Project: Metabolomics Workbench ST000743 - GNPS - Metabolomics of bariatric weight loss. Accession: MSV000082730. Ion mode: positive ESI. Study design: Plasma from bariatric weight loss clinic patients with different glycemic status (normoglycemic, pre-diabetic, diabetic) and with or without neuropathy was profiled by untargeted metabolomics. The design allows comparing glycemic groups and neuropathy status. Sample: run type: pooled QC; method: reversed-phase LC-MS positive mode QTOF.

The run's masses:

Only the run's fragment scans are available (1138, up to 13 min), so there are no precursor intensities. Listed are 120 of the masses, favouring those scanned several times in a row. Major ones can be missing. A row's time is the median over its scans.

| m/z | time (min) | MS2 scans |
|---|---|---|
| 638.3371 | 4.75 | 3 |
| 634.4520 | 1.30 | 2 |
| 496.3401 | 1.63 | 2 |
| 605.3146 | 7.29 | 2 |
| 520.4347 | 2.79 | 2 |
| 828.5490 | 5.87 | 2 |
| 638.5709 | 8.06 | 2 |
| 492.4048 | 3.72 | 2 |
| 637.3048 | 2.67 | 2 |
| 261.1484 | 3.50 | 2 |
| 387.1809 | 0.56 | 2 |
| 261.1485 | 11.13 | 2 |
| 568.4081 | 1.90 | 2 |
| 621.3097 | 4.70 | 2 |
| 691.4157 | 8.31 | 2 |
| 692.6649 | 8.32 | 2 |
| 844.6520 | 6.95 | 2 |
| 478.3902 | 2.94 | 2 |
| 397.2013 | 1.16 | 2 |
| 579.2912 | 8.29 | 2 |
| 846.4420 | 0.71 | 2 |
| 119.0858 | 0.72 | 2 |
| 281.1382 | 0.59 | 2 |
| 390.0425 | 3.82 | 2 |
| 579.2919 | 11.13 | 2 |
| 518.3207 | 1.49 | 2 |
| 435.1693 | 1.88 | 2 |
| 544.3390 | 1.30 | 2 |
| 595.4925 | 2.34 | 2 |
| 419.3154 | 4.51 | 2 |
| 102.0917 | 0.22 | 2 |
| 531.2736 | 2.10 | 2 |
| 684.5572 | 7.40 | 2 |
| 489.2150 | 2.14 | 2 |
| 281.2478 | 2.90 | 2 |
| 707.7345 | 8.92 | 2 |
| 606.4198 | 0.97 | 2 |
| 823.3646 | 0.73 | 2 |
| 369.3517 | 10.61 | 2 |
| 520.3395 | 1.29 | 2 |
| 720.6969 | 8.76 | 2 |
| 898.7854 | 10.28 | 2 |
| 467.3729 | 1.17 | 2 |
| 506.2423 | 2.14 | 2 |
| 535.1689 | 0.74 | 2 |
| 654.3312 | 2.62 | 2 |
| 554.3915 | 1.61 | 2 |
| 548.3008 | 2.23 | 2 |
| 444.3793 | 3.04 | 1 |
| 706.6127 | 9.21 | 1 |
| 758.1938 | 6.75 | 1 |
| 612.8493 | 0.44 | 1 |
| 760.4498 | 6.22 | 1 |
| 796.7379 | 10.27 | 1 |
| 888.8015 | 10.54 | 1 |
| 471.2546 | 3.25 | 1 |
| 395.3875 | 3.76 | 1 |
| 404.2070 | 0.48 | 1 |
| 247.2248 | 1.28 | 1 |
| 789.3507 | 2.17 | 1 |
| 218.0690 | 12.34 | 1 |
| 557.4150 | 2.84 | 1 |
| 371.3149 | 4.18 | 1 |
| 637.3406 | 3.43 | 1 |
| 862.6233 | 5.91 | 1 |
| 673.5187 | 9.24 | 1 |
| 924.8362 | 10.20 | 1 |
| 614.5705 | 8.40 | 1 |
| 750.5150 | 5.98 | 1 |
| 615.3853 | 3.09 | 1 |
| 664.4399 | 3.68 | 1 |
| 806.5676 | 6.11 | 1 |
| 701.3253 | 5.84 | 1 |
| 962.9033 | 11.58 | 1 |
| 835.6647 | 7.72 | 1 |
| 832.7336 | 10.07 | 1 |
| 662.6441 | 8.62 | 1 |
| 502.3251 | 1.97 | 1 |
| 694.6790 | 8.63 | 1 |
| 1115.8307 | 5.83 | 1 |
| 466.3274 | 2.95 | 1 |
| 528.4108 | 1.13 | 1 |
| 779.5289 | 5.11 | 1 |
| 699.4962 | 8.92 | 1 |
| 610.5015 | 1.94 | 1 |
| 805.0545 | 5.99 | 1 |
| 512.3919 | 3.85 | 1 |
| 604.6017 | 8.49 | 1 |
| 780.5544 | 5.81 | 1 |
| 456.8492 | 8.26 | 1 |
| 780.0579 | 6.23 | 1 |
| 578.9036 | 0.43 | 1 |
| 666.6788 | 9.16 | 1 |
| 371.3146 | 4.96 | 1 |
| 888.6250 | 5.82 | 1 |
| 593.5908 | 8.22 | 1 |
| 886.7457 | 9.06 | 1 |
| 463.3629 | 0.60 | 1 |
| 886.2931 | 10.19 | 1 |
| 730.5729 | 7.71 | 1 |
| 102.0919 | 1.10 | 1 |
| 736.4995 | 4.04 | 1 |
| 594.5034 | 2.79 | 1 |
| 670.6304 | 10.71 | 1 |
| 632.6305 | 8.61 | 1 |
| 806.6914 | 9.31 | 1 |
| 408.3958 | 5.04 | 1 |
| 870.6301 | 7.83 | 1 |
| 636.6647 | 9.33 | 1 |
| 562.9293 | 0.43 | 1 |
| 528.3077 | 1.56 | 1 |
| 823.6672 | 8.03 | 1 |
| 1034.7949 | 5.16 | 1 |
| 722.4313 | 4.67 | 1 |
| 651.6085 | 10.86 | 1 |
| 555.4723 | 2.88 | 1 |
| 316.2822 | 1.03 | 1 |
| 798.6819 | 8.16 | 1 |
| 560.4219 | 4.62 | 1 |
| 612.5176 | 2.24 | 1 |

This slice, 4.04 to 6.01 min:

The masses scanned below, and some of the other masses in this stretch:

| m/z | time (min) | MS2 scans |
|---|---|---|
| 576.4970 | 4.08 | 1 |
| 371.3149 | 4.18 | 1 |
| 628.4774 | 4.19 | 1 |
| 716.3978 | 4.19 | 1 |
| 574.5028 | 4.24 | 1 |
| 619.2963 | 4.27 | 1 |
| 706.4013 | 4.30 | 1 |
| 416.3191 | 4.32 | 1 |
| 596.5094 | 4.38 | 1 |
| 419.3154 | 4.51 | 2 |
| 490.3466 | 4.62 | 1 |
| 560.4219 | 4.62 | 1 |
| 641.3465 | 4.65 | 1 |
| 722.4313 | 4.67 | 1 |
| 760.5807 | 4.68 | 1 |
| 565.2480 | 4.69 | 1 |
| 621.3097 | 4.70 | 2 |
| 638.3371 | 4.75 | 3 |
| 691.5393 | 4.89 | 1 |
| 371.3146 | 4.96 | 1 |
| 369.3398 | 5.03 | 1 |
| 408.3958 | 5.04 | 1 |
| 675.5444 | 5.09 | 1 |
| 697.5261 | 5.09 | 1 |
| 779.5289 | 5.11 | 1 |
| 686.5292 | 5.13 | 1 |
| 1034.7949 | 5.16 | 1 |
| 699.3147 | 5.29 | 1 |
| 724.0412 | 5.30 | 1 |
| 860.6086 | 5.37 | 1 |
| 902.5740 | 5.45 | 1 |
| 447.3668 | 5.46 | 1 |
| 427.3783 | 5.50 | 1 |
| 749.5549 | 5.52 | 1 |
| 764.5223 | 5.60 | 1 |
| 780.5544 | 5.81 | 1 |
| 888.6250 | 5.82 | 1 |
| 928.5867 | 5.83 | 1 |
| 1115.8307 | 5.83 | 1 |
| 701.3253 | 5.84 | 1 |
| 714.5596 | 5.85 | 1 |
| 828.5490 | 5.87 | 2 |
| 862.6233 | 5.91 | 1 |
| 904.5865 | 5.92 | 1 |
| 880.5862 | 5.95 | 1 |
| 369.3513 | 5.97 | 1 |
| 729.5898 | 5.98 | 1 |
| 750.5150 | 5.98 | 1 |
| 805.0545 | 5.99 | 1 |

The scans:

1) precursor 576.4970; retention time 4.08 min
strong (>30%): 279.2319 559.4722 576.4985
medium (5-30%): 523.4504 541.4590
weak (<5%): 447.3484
Likely formula C36H62O4 ([M+NH4]+, ion C36H66NO4+).

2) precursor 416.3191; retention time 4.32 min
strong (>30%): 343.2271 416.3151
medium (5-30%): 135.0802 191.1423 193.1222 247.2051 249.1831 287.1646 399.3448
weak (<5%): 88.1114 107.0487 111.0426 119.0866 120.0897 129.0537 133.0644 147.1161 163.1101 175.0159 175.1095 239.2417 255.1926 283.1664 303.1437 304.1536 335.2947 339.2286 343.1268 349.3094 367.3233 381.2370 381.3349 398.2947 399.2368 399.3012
Fragments with one fitting formula: 147.1161 C11H15+, 88.1114 C5H14N+. Formula: undetermined. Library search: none.

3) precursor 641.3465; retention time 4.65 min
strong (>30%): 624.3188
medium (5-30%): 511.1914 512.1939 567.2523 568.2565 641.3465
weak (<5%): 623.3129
Mass differences fit NH3 to 624.3188. Tentative formulas, best first: C28H53N2O14+ 0.16. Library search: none.

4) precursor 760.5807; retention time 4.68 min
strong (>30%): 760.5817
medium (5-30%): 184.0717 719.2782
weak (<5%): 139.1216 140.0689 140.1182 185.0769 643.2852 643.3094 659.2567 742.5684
[M+H]+ of PC 34:1, C42H82NO8P (rule-based lipid annotation). Only the total of carbons and double bonds is known.

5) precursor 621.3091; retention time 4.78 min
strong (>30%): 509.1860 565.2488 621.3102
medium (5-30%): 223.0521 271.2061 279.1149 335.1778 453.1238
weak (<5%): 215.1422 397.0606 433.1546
Likely formula C33H50O7P2 ([M+H]+, ion C33H51O7P2+).

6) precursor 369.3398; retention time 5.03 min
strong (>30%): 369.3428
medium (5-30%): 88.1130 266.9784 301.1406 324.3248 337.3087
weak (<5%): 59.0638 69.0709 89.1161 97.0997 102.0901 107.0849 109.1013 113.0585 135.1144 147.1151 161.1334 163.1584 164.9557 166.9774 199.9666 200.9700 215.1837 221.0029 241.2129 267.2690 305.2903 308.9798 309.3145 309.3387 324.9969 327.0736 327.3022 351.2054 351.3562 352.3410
Fragments with one fitting formula: 109.1013 C8H13+, 107.0849 C8H11+. Formula: undetermined. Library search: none.

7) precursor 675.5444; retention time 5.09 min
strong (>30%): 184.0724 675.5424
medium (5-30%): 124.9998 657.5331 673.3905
Level 3: SM 32:1;O2 | C37H75N2O6P | [M+H]+. Sum composition; the individual chains are not resolved.

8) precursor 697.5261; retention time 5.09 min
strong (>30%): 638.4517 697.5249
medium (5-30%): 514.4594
Comes out with scan 7, and together they fit one molecule, C37H75N2O6P, as [M+H]+ there and [M+Na]+ here. [M+Na]+ of SM 32:1;O2, C37H75N2O6P.

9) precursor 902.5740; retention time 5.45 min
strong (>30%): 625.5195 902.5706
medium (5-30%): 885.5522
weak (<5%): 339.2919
Assigned product ions: 885.5522 C47H82O13P+, 625.5195 C41H69O4+. Likely formula C47H81O13P ([M+NH4]+, ion C47H85NO13P+). Class: Glycerophospholipids.

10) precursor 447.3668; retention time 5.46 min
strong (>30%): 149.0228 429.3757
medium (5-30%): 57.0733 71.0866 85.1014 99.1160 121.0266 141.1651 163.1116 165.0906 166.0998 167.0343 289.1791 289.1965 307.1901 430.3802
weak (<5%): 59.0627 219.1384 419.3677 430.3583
Fragments with one fitting formula: 163.1116 C11H15O+, 99.1160 C7H15+, 85.1014 C6H13+. Formula: undetermined. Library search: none.

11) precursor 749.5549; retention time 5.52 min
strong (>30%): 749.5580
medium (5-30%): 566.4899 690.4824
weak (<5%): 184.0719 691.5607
Likely formula C41H79N2O6P ([M+Na]+, ion C41H79N2NaO6P+).

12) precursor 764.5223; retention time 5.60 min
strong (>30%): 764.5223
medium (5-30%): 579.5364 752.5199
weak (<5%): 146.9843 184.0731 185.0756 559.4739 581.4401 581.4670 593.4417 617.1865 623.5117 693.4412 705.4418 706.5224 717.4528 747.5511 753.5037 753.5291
Best ion formula, uncertain: C43H75NO8P+.

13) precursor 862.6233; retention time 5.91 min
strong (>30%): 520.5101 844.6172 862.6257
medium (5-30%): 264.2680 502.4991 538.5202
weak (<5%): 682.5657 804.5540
Neutral losses: H2O (water) to 844.6172. Diagnostic: 264.2680 d18:1 sphingoid base. Lipid Hex2Cer 18:1;O2/16:0 (C46H87NO13, [M+H]+), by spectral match. Double-bond positions are not determined.

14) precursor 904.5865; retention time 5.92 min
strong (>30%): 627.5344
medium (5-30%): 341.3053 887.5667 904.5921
Assigned product ions: 887.5667 C47H84O13P+, 627.5344 C41H71O4+, 341.3053 C21H41O3+. Likely formula C47H83O13P ([M+NH4]+, ion C47H87NO13P+). Class: Glycerophospholipids.

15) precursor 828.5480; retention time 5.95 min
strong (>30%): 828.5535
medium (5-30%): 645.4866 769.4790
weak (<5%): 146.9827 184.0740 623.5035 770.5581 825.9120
Likely formula C46H80NO8P ([M+Na]+, ion C46H80NNaO8P+).

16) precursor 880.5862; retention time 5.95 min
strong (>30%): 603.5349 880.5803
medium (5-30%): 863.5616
Likely formula C45H83O13P ([M+NH4]+, ion C45H87NO13P+).

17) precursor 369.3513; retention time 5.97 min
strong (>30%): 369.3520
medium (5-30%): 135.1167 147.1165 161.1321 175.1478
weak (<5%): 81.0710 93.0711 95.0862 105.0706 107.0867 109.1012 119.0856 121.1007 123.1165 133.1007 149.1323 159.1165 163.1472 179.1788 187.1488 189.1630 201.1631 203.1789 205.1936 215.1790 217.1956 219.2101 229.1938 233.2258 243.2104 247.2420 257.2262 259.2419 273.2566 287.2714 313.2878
Peaks explained: 161.1321 C12H17+, 147.1165 C11H15+. The ion is C27H45+.

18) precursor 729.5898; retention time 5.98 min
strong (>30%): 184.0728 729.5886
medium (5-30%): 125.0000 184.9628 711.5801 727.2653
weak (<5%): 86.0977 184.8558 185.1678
SM 36:2;O2, C41H81N2O6P, [M+H]+; sphingomyelin by its class-specific fragments.

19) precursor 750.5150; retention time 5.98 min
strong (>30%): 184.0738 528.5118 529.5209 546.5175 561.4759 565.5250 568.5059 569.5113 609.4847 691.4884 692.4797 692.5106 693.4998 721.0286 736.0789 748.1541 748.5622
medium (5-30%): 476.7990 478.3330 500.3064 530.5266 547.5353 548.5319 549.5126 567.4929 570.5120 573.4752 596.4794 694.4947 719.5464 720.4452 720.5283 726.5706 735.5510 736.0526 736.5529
Best ion formula, uncertain: C41H78KNO6P+. Another ion of the same compound would help confirm this.

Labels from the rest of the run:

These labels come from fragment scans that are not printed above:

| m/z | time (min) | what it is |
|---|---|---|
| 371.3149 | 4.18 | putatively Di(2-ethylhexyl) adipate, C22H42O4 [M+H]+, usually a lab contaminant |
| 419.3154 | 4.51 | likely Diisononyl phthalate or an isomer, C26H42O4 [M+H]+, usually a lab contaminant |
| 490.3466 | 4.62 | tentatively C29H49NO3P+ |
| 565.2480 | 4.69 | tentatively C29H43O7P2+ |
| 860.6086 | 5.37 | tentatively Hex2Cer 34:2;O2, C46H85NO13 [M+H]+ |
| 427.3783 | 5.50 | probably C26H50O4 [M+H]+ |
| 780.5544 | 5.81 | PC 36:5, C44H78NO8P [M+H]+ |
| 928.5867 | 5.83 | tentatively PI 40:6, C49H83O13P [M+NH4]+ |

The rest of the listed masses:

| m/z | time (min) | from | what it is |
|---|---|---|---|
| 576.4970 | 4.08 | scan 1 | probably C36H62O4 [M+NH4]+ |
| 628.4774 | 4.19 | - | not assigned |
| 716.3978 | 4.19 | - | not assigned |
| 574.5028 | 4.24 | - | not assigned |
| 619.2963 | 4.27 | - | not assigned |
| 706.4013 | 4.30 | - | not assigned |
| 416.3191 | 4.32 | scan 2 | not assigned |
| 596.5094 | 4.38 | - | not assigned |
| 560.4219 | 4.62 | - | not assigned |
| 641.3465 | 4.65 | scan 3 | not assigned |
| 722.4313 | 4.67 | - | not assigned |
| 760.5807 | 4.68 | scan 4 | PC 34:1, C42H82NO8P [M+H]+ |
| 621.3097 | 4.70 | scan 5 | probably C33H50O7P2 [M+H]+ |
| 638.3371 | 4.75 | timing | probably [M+NH4]+ of the molecule that gives 621.3097 (C33H50O7P2) |
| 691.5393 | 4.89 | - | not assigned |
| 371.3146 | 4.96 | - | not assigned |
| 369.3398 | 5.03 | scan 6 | not assigned |
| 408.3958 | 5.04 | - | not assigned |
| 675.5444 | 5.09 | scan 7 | SM 32:1;O2, C37H75N2O6P [M+H]+ |
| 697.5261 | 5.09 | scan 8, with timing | probably [M+Na]+ of the molecule that gives 675.5444 (SM 32:1;O2) |
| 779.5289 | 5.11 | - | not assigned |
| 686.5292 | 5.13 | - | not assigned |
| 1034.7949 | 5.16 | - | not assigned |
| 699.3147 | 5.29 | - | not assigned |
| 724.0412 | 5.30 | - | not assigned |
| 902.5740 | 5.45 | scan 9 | probably C47H81O13P [M+NH4]+ |
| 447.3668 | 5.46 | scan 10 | not assigned |
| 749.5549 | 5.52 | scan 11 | probably C41H79N2O6P [M+Na]+ |
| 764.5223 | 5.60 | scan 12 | tentatively C43H75NO8P+ |
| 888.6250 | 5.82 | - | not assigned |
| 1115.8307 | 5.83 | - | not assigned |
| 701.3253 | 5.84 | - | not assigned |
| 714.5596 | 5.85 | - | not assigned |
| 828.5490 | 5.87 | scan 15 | probably C46H80NO8P [M+Na]+ |
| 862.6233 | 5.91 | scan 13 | putatively Hex2Cer 18:1;O2/16:0, C46H87NO13 [M+H]+ |
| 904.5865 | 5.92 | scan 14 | probably C47H83O13P [M+NH4]+ |
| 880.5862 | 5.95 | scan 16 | probably C45H83O13P [M+NH4]+ |
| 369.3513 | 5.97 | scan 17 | C27H45+ |
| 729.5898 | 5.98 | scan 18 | SM 36:2;O2, C41H81N2O6P [M+H]+ |
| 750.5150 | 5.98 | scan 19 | tentatively C41H78KNO6P+ |
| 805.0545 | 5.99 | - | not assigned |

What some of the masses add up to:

- At 4.70 min, 2 masses probably come from one molecule, C33H50O7P2: 621.3097 [M+H]+ and 638.3371 [M+NH4]+.
- At 5.09 min, 2 masses probably come from one molecule, SM 32:1;O2 (C37H75N2O6P): 675.5444 [M+H]+ and 697.5261 [M+Na]+.